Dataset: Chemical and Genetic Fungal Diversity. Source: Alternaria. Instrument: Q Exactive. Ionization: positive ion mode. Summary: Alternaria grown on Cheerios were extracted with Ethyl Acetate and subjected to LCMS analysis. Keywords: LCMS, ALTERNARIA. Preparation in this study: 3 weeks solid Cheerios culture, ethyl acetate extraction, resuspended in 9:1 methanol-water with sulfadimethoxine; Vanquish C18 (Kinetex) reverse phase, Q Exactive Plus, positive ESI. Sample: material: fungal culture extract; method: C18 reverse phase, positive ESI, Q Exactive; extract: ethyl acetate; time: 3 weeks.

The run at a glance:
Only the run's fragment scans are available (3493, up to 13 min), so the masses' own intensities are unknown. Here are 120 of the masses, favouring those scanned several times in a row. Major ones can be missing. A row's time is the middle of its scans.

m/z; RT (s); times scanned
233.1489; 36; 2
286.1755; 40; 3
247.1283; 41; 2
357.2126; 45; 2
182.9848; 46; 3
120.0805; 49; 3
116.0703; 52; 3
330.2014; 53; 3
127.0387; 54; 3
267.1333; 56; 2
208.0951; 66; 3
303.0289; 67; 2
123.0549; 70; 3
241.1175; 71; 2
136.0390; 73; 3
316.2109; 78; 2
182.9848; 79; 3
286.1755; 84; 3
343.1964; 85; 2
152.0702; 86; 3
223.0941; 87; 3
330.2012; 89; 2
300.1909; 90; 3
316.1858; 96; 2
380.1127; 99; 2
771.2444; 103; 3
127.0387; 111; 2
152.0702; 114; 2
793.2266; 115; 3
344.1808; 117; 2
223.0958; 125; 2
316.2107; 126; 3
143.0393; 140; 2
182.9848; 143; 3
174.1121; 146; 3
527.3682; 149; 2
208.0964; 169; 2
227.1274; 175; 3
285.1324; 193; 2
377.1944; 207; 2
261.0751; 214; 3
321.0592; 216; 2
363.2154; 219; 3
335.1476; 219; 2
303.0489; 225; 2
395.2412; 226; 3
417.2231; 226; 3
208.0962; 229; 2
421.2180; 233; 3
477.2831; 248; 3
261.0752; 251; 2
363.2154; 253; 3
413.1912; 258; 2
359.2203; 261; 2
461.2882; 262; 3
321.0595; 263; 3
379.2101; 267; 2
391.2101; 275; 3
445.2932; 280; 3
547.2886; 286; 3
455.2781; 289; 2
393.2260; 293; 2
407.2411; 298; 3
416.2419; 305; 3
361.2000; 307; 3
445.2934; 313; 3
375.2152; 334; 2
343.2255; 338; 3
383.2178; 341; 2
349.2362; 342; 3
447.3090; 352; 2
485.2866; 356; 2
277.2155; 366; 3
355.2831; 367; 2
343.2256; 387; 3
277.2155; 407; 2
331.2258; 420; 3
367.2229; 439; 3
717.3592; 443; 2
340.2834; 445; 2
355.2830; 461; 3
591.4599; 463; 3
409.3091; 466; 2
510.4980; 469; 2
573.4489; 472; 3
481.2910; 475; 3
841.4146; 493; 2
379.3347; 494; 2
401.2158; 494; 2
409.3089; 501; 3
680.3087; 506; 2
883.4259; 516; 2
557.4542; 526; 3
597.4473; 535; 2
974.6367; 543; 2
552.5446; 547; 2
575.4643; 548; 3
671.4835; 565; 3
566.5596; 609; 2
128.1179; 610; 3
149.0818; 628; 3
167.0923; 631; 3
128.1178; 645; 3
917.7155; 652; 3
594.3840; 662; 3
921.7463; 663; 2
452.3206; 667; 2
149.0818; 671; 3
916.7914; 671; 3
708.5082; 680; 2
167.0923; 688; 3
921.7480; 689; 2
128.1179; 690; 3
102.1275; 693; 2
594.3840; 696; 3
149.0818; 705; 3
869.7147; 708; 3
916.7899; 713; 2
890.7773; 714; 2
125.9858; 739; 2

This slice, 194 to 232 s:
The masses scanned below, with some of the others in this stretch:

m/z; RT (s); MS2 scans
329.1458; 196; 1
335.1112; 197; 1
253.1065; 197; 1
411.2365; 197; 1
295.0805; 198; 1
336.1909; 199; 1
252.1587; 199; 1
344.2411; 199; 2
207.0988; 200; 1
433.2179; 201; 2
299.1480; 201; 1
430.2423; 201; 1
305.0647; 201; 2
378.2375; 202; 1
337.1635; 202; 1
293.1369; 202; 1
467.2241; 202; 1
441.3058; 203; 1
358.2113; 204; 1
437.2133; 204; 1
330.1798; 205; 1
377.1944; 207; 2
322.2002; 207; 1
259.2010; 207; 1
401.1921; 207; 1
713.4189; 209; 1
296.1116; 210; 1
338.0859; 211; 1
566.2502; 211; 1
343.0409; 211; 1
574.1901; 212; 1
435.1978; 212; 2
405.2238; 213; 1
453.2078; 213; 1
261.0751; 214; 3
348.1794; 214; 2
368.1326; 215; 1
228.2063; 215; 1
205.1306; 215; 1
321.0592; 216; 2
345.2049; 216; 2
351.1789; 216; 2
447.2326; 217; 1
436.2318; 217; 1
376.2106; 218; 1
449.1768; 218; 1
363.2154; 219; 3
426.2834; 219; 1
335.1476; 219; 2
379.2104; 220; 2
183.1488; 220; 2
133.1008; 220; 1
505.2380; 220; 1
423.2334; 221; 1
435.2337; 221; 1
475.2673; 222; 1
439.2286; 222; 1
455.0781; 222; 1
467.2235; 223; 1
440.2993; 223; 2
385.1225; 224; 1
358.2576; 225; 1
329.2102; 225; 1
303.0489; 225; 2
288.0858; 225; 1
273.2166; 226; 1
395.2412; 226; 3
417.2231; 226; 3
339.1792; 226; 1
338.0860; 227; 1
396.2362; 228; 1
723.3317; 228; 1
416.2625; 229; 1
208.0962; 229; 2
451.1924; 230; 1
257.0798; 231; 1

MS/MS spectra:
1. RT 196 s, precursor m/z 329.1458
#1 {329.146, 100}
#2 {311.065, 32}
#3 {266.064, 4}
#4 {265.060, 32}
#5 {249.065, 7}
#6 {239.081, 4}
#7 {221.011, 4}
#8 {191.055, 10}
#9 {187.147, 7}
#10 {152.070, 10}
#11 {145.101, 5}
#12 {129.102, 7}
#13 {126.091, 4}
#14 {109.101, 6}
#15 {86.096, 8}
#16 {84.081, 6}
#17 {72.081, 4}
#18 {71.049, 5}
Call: Ion formula C16H22N2NaO4+; adduct and structure open. This ion alone may not settle the call.

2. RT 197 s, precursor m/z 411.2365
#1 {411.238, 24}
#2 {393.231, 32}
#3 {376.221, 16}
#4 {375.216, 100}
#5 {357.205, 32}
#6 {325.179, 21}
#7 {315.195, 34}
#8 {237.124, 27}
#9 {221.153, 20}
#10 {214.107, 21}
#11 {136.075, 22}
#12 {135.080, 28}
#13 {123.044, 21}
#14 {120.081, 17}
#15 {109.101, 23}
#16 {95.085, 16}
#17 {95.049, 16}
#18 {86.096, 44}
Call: Losses from the precursor: 2 H2O to 375.216, 3 H2O to 357.205. By mass alone: 136.075 C8H10NO+, 135.080 C9H11O+, 123.044 C7H7O2+, 120.081 C8H10N+, 109.101 C8H13+, 95.085 C7H11+, 95.049 C6H7O+, 86.096 C5H12N+. No formula scored well. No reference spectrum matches.

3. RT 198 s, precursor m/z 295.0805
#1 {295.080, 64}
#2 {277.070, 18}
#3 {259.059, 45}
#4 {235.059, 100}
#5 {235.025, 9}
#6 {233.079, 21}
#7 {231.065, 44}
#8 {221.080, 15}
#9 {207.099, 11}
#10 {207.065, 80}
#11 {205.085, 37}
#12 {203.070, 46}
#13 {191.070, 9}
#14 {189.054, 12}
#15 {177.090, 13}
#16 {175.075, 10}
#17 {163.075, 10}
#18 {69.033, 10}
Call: Ion formula C14H15O7+; adduct and structure open.
Peak assignments:
69.033 C4H5O+
163.075 C10H11O2+ (loss of C4H4O5)
175.075 C11H11O2+ (loss of C3H4O5)
177.090 C11H13O2+ (loss of C3H2O5)
189.054 C11H9O3+ (loss of C3H6O4)
191.070 C11H11O3+ (loss of C3H4O4)
203.070 C12H11O3+ (loss of C2H4O4)
205.085 C12H13O3+ (loss of C2H2O4)
207.065 C11H11O4+ (loss of C3H4O3)
221.080 C12H13O4+ (loss of C2H2O3)
231.065 C13H11O4+ (loss of CH2O2 + H2O)
233.079 C13H13O4+ (loss of CH2O3)
235.059 C12H11O5+ (loss of C2H4O2)
259.059 C14H11O5+ (loss of 2 H2O)
277.070 C14H13O6+ (loss of H2O)
295.080 C14H15O7+ precursor

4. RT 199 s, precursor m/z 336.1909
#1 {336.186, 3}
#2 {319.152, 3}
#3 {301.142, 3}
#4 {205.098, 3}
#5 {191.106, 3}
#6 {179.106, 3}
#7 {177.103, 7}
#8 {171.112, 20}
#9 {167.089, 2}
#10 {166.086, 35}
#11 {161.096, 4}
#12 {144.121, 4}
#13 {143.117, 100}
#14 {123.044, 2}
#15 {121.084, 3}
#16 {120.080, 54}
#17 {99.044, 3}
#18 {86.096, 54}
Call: [M+H]+ of C17H25N3O4; a weak lead is Gly-Leu-Phe, CC(C)CC(NC(=O)CN)C(=O)NC(Cc1ccccc1)C(=O)O or something close to it.
Peak assignments:
86.096 C5H12N+
120.080 C8H10N+
143.117 C7H15N2O+ (loss of C10H11NO3)
166.086 C9H12NO2+ (loss of C8H14N2O2)
171.112 C8H15N2O2+ (loss of C9H11NO2)
177.103 C10H13N2O+ (loss of C7H13NO3)
Candidates for C17H25N3O4 [M+H]+, with the chance of each:
Gly-Leu-Phe, CC(C)CC(NC(=O)CN)C(=O)NC(Cc1ccccc1)C(=O)O, p=29%
Gly-Phe-Leu, CC(C)CC(NC(=O)C(Cc1ccccc1)NC(=O)CN)C(=O)O, p=5%
Gly-Phe-Ile, CCC(C)C(NC(=O)C(Cc1ccccc1)NC(=O)CN)C(=O)O, p=5%
Gly-Ile-Phe, CCC(C)C(NC(=O)CN)C(=O)NC(Cc1ccccc1)C(=O)O, p=5%
none of these, p=56%

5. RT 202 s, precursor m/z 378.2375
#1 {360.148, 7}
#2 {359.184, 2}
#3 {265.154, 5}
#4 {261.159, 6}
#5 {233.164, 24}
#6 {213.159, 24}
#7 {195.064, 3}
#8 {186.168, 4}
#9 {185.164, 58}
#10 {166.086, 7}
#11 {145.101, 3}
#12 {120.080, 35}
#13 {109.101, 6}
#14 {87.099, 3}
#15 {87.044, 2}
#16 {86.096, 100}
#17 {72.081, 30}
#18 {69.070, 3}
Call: Likely formula C20H31N3O4 ([M+H]+, ion C20H32N3O4+).
Peak assignments:
72.081 C4H10N+
86.096 C5H12N+
109.101 C8H13+
120.080 C8H10N+
166.086 C9H12NO2+
185.164 C10H21N2O+ (loss of C10H11NO3)
213.159 C11H21N2O2+ (loss of C9H11NO2)
233.164 C14H21N2O+ (loss of C6H11NO3)
261.159 C15H21N2O2+ (loss of C5H11NO2)
265.154 C14H21N2O3+ (loss of C6H11NO)
Candidates for C20H31N3O4 [M+H]+, with the chance of each:
Ile-Phe-Val, CCC(C)C(N)C(=O)NC(Cc1ccccc1)C(=O)NC(C(=O)O)C(C)C, p=23%
Leu-Phe-Val, CC(C)CC(N)C(=O)NC(Cc1ccccc1)C(=O)NC(C(=O)O)C(C)C, p=5%
Leu-Val-Phe, CC(C)CC(N)C(=O)NC(C(=O)NC(Cc1ccccc1)C(=O)O)C(C)C, p=4%
none of these, p=68%

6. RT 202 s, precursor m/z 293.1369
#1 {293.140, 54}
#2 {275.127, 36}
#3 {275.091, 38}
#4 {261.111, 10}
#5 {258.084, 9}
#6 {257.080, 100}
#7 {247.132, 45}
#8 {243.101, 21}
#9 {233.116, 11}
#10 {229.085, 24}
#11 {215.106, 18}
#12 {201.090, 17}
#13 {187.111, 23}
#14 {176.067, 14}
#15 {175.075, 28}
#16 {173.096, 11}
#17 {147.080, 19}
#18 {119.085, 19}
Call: Losses from the precursor: H2O to 275.127, CH2O2 to 247.132, C2H4O2 to 233.116, C6H10O4 to 147.080. By mass alone: 119.085 C9H11+. No formula scored well. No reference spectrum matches.

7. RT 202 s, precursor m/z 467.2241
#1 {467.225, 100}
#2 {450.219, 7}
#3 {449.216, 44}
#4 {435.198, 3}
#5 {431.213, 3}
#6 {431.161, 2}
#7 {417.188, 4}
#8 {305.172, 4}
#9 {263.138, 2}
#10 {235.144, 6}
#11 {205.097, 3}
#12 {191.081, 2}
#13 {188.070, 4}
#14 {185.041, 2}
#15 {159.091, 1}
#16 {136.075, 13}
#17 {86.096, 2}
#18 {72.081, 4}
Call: Ion formula C22H36NaO9+; adduct and structure open. A better scan would help confirm this.

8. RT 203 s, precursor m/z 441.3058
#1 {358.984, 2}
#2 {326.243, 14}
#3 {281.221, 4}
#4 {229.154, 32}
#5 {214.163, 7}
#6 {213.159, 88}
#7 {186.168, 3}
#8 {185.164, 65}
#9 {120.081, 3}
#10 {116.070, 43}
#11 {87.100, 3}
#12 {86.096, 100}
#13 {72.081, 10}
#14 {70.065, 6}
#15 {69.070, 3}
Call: Likely formula C22H40N4O5 ([M+H]+, ion C22H41N4O5+).
Peak assignments:
70.065 C4H8N+
72.081 C4H10N+
86.096 C5H12N+
116.070 C5H10NO2+
185.164 C10H21N2O+
213.159 C11H21N2O2+
229.154 C11H21N2O3+
326.243 C17H32N3O3+ (loss of C5H9NO2)

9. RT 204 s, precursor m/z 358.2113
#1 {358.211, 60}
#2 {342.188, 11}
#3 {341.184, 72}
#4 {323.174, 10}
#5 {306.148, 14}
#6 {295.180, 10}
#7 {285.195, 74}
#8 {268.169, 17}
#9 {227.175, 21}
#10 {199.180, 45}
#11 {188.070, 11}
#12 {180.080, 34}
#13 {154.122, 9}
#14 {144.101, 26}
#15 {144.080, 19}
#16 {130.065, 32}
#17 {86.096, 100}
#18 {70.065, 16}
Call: Likely formula C20H27N3O3 ([M+H]+, ion C20H28N3O3+).
Peak assignments:
70.065 C4H8N+
86.096 C5H12N+
130.065 C9H8N+
144.080 C10H10N+
144.101 C7H14NO2+
154.122 C9H16NO+
180.080 C13H10N+ (loss of C7H18N2O3)
188.070 C11H10NO2+ (loss of C9H18N2O)
199.180 C11H23N2O+ (loss of C9H5NO2)
227.175 C12H23N2O2+ (loss of C8H5NO)
268.169 C18H22NO+ (loss of C2H6N2O2)
285.195 C18H25N2O+ (loss of C2H3NO2)
295.180 C19H23N2O+ (loss of CH5NO2)
323.174 C20H23N2O2+ (loss of H2O + NH3)
341.184 C20H25N2O3+ (loss of NH3)
358.211 C20H28N3O3+ precursor
Candidates for C20H27N3O3 [M+H]+, with the chance of each:
NC(=O)CCCCCCCC1NC(C(=O)O)Cc2c1[nH]c1ccccc21 (in silico), p=21%
none of these, p=79%

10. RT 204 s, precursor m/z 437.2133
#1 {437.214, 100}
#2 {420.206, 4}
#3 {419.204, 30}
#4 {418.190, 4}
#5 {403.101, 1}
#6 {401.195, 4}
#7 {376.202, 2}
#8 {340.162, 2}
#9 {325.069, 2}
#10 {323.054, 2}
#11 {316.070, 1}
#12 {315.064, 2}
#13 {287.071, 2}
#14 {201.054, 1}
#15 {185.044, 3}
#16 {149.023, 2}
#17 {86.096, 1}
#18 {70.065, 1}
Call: Likely formula C21H34O8 ([M+Na]+, ion C21H34NaO8+).
Peak assignments:
149.023 C8H5O3+
185.044 C8H9O5+
201.054 C12H9O3+
419.204 C21H32NaO7+ (loss of H2O)
437.214 C21H34NaO8+ precursor

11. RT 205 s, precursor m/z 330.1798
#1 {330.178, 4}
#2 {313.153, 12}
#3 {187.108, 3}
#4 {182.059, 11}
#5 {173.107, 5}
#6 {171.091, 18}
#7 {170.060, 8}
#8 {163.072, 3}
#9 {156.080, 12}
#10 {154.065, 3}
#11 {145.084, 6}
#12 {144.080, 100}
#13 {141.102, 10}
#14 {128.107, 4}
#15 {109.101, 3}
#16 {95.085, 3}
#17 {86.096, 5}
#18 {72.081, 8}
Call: Likely formula C18H23N3O3 ([M+H]+, ion C18H24N3O3+). Class: Carboxylic acids and derivatives.
Peak assignments:
72.081 C4H10N+
86.096 C5H12N+
141.102 C7H13N2O+ (loss of C11H11NO2)
144.080 C10H10N+ (loss of C8H14N2O3)
156.080 C11H10N+ (loss of C7H14N2O3)
170.060 C11H8NO+ (loss of C7H16N2O2)
171.091 C11H11N2+ (loss of C7H13NO3)
173.107 C11H13N2+ (loss of C7H11NO3)
182.059 C12H8NO+ (loss of C6H16N2O2)
313.153 C18H21N2O3+ (loss of NH3)
330.178 C18H24N3O3+ precursor
Candidates for C18H23N3O3 [M+H]+, with the chance of each:
CC(C)CC(NC(=O)C1Cc2c([nH]c3ccccc23)CN1)C(=O)O (in silico), p=10%
CCC(C)C(NC(=O)C1Cc2c([nH]c3ccccc23)CN1)C(=O)O (in silico), p=3%
none of these, p=87%

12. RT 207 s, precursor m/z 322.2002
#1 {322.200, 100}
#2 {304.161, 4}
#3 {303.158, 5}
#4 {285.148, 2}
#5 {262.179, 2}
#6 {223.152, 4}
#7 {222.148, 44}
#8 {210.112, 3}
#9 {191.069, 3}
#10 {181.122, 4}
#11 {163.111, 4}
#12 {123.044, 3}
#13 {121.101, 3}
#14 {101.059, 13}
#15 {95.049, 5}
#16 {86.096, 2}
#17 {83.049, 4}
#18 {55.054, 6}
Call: Ion formula C18H28NO4+; adduct and structure open.
Peak assignments:
55.054 C4H7+
83.049 C5H7O+
86.096 C5H12N+
95.049 C6H7O+
101.059 C5H9O2+
121.101 C9H13+
123.044 C7H7O2+ (loss of C11H21NO2)
163.111 C11H15O+ (loss of C7H13NO3)
181.122 C11H17O2+ (loss of C7H11NO2)
191.069 C11H11O3+ (loss of C7H17NO)
210.112 C11H16NO3+ (loss of C7H12O)
222.148 C13H20NO2+ (loss of C5H8O2)
262.179 C16H24NO2+ (loss of C2H4O2)
322.200 C18H28NO4+ precursor

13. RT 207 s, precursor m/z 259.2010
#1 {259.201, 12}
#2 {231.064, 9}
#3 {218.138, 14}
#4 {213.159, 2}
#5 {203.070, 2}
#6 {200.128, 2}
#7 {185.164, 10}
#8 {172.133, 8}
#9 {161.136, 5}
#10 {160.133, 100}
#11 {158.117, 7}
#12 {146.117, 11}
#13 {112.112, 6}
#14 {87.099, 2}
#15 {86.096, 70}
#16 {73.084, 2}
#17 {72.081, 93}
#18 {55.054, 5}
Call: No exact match. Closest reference: ValylIsoleucine, CCC(C)C(NC(=O)C(N)C(C)C)C(=O)O ([M+H]+ 231.1703), shifted by +28.0313 (+C2H4). Ion C13H27N2O3+, neutral C13H26N2O3. Treat the relationship as a lead only.
Peak assignments:
55.054 C4H7+
72.081 C4H10N+ (loss of C9H17NO3)
86.096 C5H12N+ (loss of C8H15NO3)
112.112 C7H14N+ (loss of C6H13NO3)
160.133 C8H18NO2+ (loss of C5H9NO)
185.164 C10H21N2O+ (loss of C3H6O2)
259.201 C13H27N2O3+ precursor

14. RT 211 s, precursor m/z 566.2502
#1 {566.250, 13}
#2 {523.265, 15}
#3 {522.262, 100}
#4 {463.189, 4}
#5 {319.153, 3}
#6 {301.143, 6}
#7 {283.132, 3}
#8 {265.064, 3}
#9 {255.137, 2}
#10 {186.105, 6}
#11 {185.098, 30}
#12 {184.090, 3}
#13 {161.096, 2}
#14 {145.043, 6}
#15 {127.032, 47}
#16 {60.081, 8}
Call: Losses from the precursor: CO2 to 522.262. By mass alone: 60.081 C3H10N+. No formula scored well. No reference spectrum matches.

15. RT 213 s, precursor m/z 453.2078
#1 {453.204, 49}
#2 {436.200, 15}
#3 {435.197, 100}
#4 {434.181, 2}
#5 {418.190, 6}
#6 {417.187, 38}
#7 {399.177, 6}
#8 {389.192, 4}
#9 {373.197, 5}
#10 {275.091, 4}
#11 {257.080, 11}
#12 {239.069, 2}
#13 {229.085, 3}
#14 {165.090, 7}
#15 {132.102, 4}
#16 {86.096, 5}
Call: Likely formula C21H34O9 ([M+Na]+, ion C21H34NaO9+).
Peak assignments:
165.090 C10H13O2+
373.197 C20H30NaO5+ (loss of CH4O4)
389.192 C20H30NaO6+ (loss of CH2O2 + H2O)
435.197 C21H32NaO8+ (loss of H2O)
453.204 C21H34NaO9+ precursor

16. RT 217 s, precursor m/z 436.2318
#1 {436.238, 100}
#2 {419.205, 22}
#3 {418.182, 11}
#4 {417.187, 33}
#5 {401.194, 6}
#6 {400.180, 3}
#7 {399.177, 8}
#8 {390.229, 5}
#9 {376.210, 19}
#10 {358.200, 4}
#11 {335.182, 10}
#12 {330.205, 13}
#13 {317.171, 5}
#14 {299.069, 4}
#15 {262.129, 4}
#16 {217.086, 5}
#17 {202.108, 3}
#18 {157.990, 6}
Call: Losses from the precursor: NH3 to 419.205, C2H4O2 to 376.210. No formula scored well. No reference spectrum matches.

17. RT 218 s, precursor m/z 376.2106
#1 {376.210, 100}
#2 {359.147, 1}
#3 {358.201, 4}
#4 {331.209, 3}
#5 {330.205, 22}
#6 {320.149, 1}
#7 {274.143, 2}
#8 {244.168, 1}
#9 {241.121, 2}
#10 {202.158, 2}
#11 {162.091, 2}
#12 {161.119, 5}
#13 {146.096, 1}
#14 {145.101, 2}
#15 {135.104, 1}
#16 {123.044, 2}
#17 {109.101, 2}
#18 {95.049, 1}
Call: Tentative composition C21H30NO5+.
Peak assignments:
95.049 C6H7O+
109.101 C8H13+
123.044 C7H7O2+
145.101 C11H13+
146.096 C10H12N+
161.119 C11H15N+•
162.091 C10H12NO+
202.158 C14H20N+ (loss of C7H10O5)
241.121 C16H17O2+ (loss of C5H13NO3)
244.168 C16H22NO+ (loss of C5H8O4)
274.143 C16H20NO3+ (loss of C5H10O2)
320.149 C17H22NO5+ (loss of C4H8)
330.205 C20H28NO3+ (loss of CH2O2)
358.201 C21H28NO4+ (loss of H2O)
376.210 C21H30NO5+ precursor

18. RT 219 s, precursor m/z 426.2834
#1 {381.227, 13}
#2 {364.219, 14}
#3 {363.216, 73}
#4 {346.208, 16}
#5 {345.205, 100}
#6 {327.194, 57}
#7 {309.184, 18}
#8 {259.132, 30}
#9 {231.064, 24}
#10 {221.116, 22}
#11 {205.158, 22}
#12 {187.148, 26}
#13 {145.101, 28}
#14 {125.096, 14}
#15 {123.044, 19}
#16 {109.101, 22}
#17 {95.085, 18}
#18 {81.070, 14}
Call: Likely formula C23H36O6 ([M+NH4]+, ion C23H40NO6+).
Peak assignments:
81.070 C6H9+
95.085 C7H11+
109.101 C8H13+
123.044 C7H7O2+
125.096 C8H13O+
145.101 C11H13+
187.148 C14H19+
205.158 C14H21O+
221.116 C13H17O3+
231.064 C13H11O4+
309.184 C21H25O2+
327.194 C21H27O3+
345.205 C21H29O4+
363.216 C21H31O5+
381.227 C21H33O6+ (loss of C2H7N)

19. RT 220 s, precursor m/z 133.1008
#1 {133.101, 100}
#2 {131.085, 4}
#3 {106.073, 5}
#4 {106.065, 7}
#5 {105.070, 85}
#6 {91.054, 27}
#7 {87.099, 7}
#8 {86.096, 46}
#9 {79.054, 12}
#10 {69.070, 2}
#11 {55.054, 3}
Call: Losses from the precursor: C2H4 to 105.070, C3H6 to 91.054. By mass alone: 105.070 C8H9+, 91.054 C7H7+, 79.054 C6H7+. No formula scored well. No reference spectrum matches.

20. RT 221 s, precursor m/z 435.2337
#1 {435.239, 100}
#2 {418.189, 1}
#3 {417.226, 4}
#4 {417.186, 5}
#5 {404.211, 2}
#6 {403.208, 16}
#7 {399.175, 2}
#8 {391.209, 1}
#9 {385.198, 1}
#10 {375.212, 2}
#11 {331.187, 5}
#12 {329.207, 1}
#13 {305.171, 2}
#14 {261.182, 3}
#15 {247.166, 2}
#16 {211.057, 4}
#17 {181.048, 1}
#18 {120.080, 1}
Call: Losses from the precursor: CH4O to 403.208, C2H4O2 to 375.212. By mass alone: 120.080 C8H10N+. No formula scored well. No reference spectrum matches.

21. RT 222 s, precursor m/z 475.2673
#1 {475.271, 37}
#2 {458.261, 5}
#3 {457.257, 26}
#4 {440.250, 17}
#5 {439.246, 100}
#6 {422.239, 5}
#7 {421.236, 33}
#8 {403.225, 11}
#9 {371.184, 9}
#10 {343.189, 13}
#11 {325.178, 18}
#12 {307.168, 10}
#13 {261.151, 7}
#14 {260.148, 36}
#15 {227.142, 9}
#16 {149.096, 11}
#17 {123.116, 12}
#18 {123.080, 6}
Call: Tentative composition C27H39O7+.
Peak assignments:
123.080 C8H11O+
123.116 C9H15+
149.096 C10H13O+
227.142 C16H19O+
325.178 C21H25O3+ (loss of C6H14O4)
343.189 C21H27O4+ (loss of C6H12O3)
371.184 C22H27O5+ (loss of C5H12O2)
403.225 C27H31O3+
421.236 C27H33O4+ (loss of 3 H2O)
439.246 C27H35O5+ (loss of 2 H2O)
457.257 C27H37O6+ (loss of H2O)
475.271 C27H39O7+ precursor

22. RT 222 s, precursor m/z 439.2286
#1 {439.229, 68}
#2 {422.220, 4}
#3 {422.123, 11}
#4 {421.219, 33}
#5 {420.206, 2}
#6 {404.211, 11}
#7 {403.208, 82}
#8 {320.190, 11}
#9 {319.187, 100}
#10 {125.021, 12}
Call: Likely formula C21H36O8 ([M+Na]+, ion C21H36NaO8+).
Peak assignments:
125.021 C4H6NaO3+
319.187 C17H28NaO4+ (loss of C4H8O4)
421.219 C21H34NaO7+ (loss of H2O)
439.229 C21H36NaO8+ precursor
Candidates for C21H36O8 [M+Na]+, with the chance of each:
CC1CC2(CO2)C(O)C(C)C(O)C(C)C(=O)OC(C(C)O)C(C)C(O)C(C)C1=O, p=12%
CCC1OC(=O)C(C)C(O)C(C)C(=O)C(C)(O)CC(C)C(=O)C(C)C(O)C1(C)O (in silico), p=4%
none of these, p=84%

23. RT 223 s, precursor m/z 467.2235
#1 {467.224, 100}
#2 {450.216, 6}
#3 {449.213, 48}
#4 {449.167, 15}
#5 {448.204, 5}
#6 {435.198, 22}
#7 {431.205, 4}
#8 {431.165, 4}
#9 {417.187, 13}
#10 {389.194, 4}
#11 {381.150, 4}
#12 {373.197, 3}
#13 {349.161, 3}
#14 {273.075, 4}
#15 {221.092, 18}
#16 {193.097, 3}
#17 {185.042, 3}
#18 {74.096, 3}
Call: Likely formula C22H36O9 ([M+Na]+, ion C22H36NaO9+).
Peak assignments:
185.042 C6H10NaO5+
349.161 C17H26NaO6+ (loss of C5H10O3)
373.197 C20H30NaO5+ (loss of C2H6O4)
381.150 C17H26NaO8+ (loss of C5H10O)
389.194 C22H29O6+
435.198 C21H32NaO8+ (loss of CH4O)
449.213 C22H34NaO8+ (loss of H2O)
467.224 C22H36NaO9+ precursor

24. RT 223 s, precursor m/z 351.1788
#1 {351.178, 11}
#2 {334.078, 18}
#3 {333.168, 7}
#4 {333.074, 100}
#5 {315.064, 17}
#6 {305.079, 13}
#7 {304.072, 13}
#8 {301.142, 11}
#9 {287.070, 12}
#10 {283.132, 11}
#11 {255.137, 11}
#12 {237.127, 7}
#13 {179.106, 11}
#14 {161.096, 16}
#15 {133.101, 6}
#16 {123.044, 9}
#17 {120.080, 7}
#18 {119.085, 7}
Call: Likely formula C19H26O6 ([M+H]+, ion C19H27O6+). Much of the strong signal is not assigned to this ion.

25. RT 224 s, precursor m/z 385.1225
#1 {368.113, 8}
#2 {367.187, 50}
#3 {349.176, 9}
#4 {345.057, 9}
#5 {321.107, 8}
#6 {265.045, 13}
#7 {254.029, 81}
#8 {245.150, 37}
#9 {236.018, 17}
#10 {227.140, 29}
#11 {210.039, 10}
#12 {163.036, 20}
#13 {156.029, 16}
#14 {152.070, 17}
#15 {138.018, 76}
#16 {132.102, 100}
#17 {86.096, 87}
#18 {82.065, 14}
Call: By mass alone: 156.029 C6H6NO4+, 152.070 C8H10NO2+, 132.102 C6H14NO2+, 86.096 C5H12N+, 82.065 C5H8N+. Ranked ion formulas (unconfirmed): C16H21N2O9+, score 0.12. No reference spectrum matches.

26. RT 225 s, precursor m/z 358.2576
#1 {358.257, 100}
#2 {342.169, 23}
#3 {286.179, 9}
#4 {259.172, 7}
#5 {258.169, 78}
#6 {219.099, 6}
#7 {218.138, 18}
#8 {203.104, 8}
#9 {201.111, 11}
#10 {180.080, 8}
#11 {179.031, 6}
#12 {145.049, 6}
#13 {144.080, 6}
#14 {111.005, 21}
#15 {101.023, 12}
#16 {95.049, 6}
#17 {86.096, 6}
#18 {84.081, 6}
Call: Likely formula C19H35NO5 ([M+H]+, ion C19H36NO5+). A better scan would help confirm this.
Peak assignments:
84.081 C5H10N+
86.096 C5H12N+
95.049 C6H7O+
101.023 C4H5O3+
144.080 C10H10N+
145.049 C6H9O4+
201.111 C10H17O4+ (loss of C9H19NO)
218.138 C10H20NO4+ (loss of C9H16O)
258.169 C13H24NO4+ (loss of C6H12O)
358.257 C19H36NO5+ precursor
Candidates for C19H35NO5 [M+H]+, with the chance of each:
CCCCOC(=O)CCC(=O)OCCN1C(C)(C)CC(O)CC1(C)C (in silico), p=18%
CC(C)COC(=O)CCC(=O)OCCN1C(C)(C)CC(O)CC1(C)C (in silico), p=3%
none of these, p=79%

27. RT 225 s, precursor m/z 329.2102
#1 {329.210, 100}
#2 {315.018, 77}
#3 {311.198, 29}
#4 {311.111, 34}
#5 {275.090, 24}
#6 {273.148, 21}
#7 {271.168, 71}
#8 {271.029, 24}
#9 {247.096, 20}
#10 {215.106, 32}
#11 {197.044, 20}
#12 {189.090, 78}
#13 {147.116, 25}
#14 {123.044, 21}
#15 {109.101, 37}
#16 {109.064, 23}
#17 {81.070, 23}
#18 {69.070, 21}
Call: Ion formula C21H29O3+; adduct and structure open.
Peak assignments:
69.070 C5H9+
81.070 C6H9+
109.064 C7H9O+
109.101 C8H13+
123.044 C7H7O2+
147.116 C11H15+ (loss of C10H14O3)
189.090 C12H13O2+ (loss of C9H16O)
215.106 C14H15O2+ (loss of C7H14O)
271.168 C18H23O2+ (loss of C3H6O)
273.148 C17H21O3+ (loss of C4H8)
329.210 C21H29O3+ precursor

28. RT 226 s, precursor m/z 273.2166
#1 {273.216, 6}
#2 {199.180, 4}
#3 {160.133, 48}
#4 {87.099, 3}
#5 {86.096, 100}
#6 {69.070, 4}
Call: Likely formula C14H28N2O3 ([M+H]+, ion C14H29N2O3+). Class: Carboxylic acids and derivatives.
Peak assignments:
86.096 C5H12N+ (loss of C9H17NO3)
160.133 C8H18NO2+ (loss of C6H11NO)
273.216 C14H29N2O3+ precursor

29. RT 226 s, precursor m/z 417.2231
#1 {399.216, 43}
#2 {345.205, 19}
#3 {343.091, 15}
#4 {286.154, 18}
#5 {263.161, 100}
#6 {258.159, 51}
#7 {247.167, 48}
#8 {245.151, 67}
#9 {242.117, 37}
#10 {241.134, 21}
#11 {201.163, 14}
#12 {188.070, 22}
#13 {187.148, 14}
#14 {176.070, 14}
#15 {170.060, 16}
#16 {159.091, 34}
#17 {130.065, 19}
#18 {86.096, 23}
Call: By mass alone: 159.091 C10H11N2+, 130.065 C9H8N+, 86.096 C5H12N+. Ranked ion formulas (unconfirmed): C20H29N6O4+, score 0.21. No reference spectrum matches.

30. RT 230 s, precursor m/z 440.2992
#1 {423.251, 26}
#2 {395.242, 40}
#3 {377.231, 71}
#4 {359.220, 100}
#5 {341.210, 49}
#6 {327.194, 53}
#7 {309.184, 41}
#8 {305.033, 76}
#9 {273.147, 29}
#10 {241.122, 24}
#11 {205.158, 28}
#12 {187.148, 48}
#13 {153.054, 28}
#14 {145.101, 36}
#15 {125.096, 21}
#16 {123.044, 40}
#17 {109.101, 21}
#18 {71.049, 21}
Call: Likely formula C24H38O6 ([M+NH4]+, ion C24H42NO6+). Class: Prenol lipids.
Peak assignments:
71.049 C4H7O+
109.101 C8H13+
123.044 C7H7O2+
125.096 C8H13O+
145.101 C11H13+
153.054 C8H9O3+
187.148 C14H19+
205.158 C14H21O+
241.122 C16H17O2+
309.184 C21H25O2+
327.194 C21H27O3+
341.210 C22H29O3+
359.220 C22H31O4+
377.231 C22H33O5+
395.242 C22H35O6+ (loss of C2H7N)

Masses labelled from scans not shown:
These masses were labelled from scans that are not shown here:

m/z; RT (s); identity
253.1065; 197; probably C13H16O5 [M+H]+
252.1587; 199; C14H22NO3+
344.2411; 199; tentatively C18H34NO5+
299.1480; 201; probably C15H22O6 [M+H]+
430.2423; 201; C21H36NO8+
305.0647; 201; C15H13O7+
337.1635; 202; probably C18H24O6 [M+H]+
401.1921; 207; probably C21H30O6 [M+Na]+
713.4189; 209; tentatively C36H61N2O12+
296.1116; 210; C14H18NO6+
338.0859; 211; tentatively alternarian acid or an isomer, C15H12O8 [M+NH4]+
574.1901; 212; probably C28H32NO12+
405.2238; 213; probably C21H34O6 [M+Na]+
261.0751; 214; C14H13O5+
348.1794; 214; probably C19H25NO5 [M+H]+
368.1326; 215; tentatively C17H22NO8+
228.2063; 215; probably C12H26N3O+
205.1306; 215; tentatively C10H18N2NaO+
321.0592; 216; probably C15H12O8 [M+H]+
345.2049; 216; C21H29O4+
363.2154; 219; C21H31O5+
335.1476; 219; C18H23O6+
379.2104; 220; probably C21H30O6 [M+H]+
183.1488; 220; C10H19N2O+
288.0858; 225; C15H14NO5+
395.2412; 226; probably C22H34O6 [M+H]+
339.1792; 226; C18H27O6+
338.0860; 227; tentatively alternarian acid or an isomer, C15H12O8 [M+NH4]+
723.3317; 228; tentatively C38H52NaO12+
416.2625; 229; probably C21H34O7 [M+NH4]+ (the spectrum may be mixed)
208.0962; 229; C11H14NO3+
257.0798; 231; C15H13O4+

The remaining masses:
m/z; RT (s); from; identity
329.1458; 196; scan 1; probably C16H22N2NaO4+
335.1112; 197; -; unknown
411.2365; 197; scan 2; unknown
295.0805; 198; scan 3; C14H15O7+
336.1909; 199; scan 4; tentatively Gly-Leu-Phe or an isomer, C17H25N3O4 [M+H]+
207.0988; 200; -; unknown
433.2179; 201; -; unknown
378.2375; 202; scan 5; probably C20H31N3O4 [M+H]+
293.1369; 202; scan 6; unknown
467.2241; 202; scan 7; probably C22H36NaO9+
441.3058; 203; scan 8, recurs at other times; probably C22H40N4O5 [M+H]+ (perhaps background, or a peak's tail)
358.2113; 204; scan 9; probably C20H27N3O3 [M+H]+
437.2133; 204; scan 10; probably C21H34O8 [M+Na]+
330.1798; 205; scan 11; probably C18H23N3O3 [M+H]+
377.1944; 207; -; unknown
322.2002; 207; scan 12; C18H28NO4+
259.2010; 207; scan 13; probably C13H26N2O3 [M+H]+
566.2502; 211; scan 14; unknown
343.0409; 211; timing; probably [M+Na]+ of the molecule that gives 338.0859 (tentatively alternarian acid or an isomer)
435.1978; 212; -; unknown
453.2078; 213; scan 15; probably C21H34O9 [M+Na]+
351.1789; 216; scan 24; probably C19H26O6 [M+H]+ (the spectrum may be mixed)
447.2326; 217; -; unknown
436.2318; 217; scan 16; unknown
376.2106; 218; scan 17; tentatively C21H30NO5+
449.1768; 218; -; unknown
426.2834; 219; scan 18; probably C23H36O6 [M+NH4]+
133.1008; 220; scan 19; unknown
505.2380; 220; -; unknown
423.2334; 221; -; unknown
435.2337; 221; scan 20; unknown
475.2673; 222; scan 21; tentatively C27H39O7+
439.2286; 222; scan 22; probably C21H36O8 [M+Na]+
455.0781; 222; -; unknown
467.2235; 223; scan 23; probably C22H36O9 [M+Na]+
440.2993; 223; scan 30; probably C24H38O6 [M+NH4]+
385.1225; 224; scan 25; unknown
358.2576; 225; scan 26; probably C19H35NO5 [M+H]+
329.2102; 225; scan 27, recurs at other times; C21H29O3+ (perhaps background, or a peak's tail)
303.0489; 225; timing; probably [M+H-H2O]+ of the molecule that gives 338.0860 (tentatively alternarian acid or an isomer)
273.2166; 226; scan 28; probably C14H28N2O3 [M+H]+
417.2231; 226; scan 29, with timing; probably [M+Na]+ of the molecule that gives 395.2412 (C22H34O6)
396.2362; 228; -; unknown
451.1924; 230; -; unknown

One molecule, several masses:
- At 211 s, 2 masses probably come from one molecule, tentatively alternarian acid or an isomer (C15H12O8): 338.0859 [M+NH4]+ and 343.0409 [M+Na]+.
- At 226 s, 2 masses probably come from one molecule, C22H34O6: 395.2412 [M+H]+ and 417.2231 [M+Na]+.
- At 227 s, 2 masses probably come from one molecule, tentatively alternarian acid or an isomer (C15H12O8): 338.0860 [M+NH4]+ and 303.0489 [M+H-H2O]+.